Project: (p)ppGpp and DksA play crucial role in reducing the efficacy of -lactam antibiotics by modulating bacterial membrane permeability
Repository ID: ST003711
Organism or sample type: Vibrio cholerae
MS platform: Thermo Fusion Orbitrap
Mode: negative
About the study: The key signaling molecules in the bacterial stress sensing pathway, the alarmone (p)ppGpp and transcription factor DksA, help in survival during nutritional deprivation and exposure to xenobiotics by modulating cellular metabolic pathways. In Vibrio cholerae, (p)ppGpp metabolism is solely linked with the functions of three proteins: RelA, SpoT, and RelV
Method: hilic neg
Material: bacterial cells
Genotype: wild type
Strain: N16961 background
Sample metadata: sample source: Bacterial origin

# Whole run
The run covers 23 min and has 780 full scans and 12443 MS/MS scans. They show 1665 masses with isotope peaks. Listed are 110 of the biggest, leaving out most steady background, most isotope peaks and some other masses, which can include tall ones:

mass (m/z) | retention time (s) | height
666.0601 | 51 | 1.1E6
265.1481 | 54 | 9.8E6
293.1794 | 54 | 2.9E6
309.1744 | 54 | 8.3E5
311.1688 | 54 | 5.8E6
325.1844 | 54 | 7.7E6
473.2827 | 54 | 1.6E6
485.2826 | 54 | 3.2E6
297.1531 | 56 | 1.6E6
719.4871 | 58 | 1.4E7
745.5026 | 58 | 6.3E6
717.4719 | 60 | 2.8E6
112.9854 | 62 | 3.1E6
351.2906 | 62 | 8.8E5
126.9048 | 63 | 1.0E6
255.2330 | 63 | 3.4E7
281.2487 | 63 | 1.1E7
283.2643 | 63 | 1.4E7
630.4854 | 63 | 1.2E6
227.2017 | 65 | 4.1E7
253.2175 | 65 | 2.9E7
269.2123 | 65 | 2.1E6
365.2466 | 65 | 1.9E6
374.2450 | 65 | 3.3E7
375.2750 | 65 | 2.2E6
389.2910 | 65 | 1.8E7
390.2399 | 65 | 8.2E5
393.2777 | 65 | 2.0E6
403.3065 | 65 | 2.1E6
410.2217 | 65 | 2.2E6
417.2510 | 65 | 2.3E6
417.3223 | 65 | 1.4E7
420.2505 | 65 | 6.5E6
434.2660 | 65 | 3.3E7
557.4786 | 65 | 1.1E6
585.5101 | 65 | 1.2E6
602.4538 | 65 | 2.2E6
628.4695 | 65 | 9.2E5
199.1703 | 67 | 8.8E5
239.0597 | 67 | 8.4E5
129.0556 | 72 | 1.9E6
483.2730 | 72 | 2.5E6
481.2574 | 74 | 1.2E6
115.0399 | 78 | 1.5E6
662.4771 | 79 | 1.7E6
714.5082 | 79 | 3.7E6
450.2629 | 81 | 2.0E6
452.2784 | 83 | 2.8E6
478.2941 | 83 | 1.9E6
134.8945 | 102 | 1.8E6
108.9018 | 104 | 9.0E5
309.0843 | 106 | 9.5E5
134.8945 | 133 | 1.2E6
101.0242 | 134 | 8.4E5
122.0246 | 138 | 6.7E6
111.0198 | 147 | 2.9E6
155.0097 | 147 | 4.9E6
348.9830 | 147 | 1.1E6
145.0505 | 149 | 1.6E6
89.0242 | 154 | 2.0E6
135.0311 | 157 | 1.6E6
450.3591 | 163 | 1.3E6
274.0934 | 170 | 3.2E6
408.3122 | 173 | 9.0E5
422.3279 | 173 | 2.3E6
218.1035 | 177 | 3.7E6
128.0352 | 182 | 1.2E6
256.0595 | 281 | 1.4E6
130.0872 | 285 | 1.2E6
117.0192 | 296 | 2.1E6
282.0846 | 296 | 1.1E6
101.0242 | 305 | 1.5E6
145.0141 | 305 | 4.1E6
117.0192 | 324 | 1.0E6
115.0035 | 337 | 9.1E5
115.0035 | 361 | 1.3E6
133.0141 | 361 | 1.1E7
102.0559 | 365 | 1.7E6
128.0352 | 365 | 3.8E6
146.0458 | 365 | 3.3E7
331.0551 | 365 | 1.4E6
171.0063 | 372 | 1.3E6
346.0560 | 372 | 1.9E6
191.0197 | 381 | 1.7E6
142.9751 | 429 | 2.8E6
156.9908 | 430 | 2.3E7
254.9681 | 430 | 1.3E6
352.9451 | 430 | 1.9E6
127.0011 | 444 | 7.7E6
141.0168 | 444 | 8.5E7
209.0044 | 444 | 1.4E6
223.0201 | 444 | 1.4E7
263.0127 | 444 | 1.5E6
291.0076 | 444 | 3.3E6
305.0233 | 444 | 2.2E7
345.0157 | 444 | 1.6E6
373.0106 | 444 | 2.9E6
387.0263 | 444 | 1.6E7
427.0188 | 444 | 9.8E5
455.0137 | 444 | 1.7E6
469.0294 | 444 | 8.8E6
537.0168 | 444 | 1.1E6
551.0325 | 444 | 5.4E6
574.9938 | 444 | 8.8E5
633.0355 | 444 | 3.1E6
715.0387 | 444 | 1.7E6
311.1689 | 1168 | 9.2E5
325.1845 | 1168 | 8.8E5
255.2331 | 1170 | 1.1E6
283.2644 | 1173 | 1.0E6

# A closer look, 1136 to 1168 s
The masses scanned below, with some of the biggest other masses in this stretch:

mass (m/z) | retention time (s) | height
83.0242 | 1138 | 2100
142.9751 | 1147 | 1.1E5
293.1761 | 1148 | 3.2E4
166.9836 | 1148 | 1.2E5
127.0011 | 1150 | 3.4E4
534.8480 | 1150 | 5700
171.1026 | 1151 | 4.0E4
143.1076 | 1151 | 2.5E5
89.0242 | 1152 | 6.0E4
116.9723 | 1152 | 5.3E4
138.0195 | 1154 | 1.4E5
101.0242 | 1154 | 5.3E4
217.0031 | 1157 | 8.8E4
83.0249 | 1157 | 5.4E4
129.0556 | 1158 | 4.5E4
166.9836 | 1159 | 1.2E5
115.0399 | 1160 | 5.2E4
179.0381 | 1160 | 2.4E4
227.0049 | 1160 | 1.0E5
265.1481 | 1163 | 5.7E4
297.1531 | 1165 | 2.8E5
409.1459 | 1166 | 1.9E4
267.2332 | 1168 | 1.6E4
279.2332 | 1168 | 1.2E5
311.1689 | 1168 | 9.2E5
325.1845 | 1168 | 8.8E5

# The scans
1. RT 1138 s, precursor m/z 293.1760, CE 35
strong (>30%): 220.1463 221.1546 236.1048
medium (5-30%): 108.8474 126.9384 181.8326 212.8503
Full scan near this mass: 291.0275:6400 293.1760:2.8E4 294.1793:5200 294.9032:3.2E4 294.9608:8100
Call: Formula candidates: C17H25O4-, score 0.85. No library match.

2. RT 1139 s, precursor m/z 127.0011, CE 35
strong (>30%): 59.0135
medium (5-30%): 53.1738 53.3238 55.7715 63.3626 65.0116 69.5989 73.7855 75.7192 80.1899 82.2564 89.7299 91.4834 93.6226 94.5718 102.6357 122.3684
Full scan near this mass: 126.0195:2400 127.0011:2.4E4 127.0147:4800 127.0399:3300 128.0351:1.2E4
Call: Best ion formula, uncertain: C3H4NaO4-. This ion alone may not settle the call. Much of the strong signal is not assigned to this ion.

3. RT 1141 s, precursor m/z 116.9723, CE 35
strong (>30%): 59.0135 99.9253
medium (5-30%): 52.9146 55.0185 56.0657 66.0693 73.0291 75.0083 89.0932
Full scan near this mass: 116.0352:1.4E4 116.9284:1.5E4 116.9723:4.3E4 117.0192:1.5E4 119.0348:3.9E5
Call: No formula scored well. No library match. The spectrum may be mixed.

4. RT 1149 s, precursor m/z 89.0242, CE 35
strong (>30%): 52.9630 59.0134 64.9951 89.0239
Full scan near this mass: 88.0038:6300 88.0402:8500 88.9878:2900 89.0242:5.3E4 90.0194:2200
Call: Composition C3H5O3-; not identified further. May be an in-source fragment.

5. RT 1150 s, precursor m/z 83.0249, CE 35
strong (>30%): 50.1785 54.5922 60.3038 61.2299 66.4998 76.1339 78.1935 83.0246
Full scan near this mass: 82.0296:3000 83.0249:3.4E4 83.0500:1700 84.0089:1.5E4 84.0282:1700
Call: Best ion formula, uncertain: C3H3N2O-. A better scan would help confirm this. Much of the strong signal is not assigned to this ion.

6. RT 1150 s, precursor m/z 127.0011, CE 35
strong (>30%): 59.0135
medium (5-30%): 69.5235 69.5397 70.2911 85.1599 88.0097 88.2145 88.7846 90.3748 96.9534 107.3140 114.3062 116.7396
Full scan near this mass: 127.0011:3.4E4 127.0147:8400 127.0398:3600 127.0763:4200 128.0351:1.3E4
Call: Best ion formula, uncertain: C3H4NaO4-. This ion alone may not settle the call. Much of the strong signal is not assigned to this ion.

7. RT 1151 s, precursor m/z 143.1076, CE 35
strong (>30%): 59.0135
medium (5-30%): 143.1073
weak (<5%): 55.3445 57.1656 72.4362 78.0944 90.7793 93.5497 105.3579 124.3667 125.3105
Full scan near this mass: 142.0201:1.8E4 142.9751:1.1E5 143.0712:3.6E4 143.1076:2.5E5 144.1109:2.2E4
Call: Likely formula C8H16O2 ([M-H]-, ion C8H15O2-). A better scan would help confirm this. Estimated probability 0.79.
Ranked candidates for C8H16O2 [M-H]-:
- Hexyl acetate, CCCCCCOC(C)=O (22%)
- something else (78%)
Assigned peaks:
- 143.1073: precursor
- 59.0135: C2H3O2- loss of C6H12

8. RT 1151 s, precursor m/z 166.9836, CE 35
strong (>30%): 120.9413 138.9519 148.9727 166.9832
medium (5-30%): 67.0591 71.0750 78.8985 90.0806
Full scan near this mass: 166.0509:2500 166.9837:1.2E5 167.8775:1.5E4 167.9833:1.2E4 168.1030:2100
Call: Likely inorganic or metal-containing ion. A better scan would help confirm this. Estimated probability 0.78.

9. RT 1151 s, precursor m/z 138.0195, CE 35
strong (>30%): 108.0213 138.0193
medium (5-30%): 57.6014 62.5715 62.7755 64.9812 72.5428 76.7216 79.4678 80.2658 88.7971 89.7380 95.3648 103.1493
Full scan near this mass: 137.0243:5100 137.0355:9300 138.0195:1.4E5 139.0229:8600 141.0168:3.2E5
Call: Composition C6H4NO3-; not identified further. A better scan would help confirm this.

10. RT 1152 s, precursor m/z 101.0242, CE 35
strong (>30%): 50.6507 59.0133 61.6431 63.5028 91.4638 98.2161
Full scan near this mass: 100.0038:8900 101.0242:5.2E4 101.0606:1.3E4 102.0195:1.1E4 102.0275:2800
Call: Composition C4H5O3-; not identified further. A better scan would help confirm this. Much of the strong signal is not assigned to this ion.

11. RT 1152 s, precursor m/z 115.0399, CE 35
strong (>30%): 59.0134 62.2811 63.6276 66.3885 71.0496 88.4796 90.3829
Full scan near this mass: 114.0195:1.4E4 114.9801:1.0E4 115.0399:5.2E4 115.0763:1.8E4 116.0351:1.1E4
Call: Composition C5H7O3-; not identified further. Much of the strong signal is not assigned to this ion.

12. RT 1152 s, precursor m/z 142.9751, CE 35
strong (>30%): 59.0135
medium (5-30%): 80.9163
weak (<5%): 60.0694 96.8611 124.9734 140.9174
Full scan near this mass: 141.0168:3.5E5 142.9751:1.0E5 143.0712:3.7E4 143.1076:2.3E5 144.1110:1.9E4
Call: Best ion formula, uncertain: C2H4ClO5-. This ion alone may not settle the call. Estimated probability 0.54. The spectrum may be mixed.

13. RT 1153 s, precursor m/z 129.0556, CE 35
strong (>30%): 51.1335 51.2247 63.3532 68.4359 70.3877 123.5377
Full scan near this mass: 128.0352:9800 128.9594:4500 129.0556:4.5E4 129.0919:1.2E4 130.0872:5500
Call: Composition C6H9O3-; not identified further. A better scan would help confirm this. Much of the strong signal is not assigned to this ion.

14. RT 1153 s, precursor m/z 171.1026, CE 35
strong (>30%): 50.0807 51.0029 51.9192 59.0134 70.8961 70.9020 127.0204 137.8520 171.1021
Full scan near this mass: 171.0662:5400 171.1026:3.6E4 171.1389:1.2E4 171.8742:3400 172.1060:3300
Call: Best ion formula, uncertain: C9H15O3-. A better scan would help confirm this. Much of the strong signal is not assigned to this ion.

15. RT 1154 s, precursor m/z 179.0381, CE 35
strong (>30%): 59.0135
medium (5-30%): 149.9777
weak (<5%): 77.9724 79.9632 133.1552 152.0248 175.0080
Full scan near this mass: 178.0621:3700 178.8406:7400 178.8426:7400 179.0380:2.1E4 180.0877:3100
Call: Likely formula C6H12O4S ([M-H]-, ion C6H11O4S-). A better scan would help confirm this. Estimated probability 0.81.
Assigned peaks:
- 59.0135: C2H3O2-

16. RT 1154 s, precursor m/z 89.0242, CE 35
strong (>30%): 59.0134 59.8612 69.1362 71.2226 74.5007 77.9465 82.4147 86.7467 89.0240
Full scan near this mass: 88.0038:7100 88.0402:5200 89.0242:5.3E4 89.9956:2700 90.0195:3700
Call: Composition C3H5O3-; not identified further. May be an in-source fragment. Much of the strong signal is not assigned to this ion.

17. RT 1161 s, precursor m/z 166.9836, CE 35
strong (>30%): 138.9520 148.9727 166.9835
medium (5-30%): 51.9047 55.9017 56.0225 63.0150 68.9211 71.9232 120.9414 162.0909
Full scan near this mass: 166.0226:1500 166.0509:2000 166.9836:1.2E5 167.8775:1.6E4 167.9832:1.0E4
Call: Likely inorganic or metal-containing ion. A better scan would help confirm this. Estimated probability 0.78.

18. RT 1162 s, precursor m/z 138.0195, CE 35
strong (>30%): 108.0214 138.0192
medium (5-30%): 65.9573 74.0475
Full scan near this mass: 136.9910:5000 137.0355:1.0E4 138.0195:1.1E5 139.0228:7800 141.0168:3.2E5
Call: Likely formula C6H5NO3 ([M-H]-, ion C6H4NO3-).

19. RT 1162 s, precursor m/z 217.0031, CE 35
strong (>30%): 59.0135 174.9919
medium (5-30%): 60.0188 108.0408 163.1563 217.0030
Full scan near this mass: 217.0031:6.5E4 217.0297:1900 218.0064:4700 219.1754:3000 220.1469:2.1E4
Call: Mass differences fit C2H2O to 174.9919. No formula scored well. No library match.

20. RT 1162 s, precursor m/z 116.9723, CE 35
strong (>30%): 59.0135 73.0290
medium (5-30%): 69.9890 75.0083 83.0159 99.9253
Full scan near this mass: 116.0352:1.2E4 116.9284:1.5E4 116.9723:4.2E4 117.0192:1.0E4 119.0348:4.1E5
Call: No formula scored well. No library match.

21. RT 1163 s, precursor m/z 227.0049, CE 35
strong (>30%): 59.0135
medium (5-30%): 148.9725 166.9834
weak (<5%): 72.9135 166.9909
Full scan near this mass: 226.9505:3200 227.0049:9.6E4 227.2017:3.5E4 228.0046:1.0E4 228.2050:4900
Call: Mass differences fit C2H4O2 to 166.9834. Formula candidates: C6H11O5S2-, score 0.21. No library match.

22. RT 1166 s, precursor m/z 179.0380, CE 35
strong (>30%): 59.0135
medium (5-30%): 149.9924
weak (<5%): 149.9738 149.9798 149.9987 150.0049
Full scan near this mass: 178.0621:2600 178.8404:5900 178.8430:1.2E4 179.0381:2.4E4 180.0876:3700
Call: Likely formula C6H12O4S ([M-H]-, ion C6H11O4S-). A better scan would help confirm this. Estimated probability 0.84.
Assigned peaks:
- 59.0135: C2H3O2-

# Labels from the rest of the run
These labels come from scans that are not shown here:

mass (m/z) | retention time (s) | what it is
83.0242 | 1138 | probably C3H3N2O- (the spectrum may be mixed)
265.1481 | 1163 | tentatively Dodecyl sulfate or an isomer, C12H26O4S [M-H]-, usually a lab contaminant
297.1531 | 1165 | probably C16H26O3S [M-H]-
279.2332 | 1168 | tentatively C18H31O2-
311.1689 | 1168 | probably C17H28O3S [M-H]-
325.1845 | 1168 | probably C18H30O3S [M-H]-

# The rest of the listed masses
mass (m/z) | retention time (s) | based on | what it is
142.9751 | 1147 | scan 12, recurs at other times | tentatively C2H4ClO5- (the spectrum may be mixed) (perhaps background, or a peak's tail)
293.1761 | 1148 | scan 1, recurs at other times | not assigned (perhaps background, or a peak's tail)
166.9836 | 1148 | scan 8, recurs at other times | probably an inorganic or metal-containing ion (perhaps background, or a peak's tail)
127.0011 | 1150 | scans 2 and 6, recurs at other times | tentatively C3H4NaO4- (the spectrum may be mixed) (perhaps background, or a peak's tail)
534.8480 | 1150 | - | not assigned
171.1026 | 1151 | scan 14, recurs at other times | tentatively C9H15O3- (the spectrum may be mixed) (perhaps background, or a peak's tail)
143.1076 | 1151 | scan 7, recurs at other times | probably C8H16O2 [M-H]- (perhaps background, or a peak's tail)
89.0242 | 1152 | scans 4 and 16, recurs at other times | probably C3H5O3- (perhaps background, or a peak's tail)
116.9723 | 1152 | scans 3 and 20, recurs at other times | not assigned (perhaps background, or a peak's tail)
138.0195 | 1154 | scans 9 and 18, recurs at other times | probably C6H5NO3 [M-H]- (perhaps background, or a peak's tail)
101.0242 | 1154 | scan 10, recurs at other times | probably C4H5O3- (the spectrum may be mixed) (perhaps background, or a peak's tail)
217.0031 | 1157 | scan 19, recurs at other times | not assigned (perhaps background, or a peak's tail)
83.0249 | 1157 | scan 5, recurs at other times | tentatively C3H3N2O- (the spectrum may be mixed) (perhaps background, or a peak's tail)
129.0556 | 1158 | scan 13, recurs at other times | probably C6H9O3- (the spectrum may be mixed) (perhaps background, or a peak's tail)
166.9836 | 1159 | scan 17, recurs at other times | probably an inorganic or metal-containing ion (perhaps background, or a peak's tail)
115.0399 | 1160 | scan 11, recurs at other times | probably C5H7O3- (the spectrum may be mixed) (perhaps background, or a peak's tail)
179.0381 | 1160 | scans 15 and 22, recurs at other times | probably C6H12O4S [M-H]- (perhaps background, or a peak's tail)
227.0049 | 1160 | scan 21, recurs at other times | not assigned (perhaps background, or a peak's tail)
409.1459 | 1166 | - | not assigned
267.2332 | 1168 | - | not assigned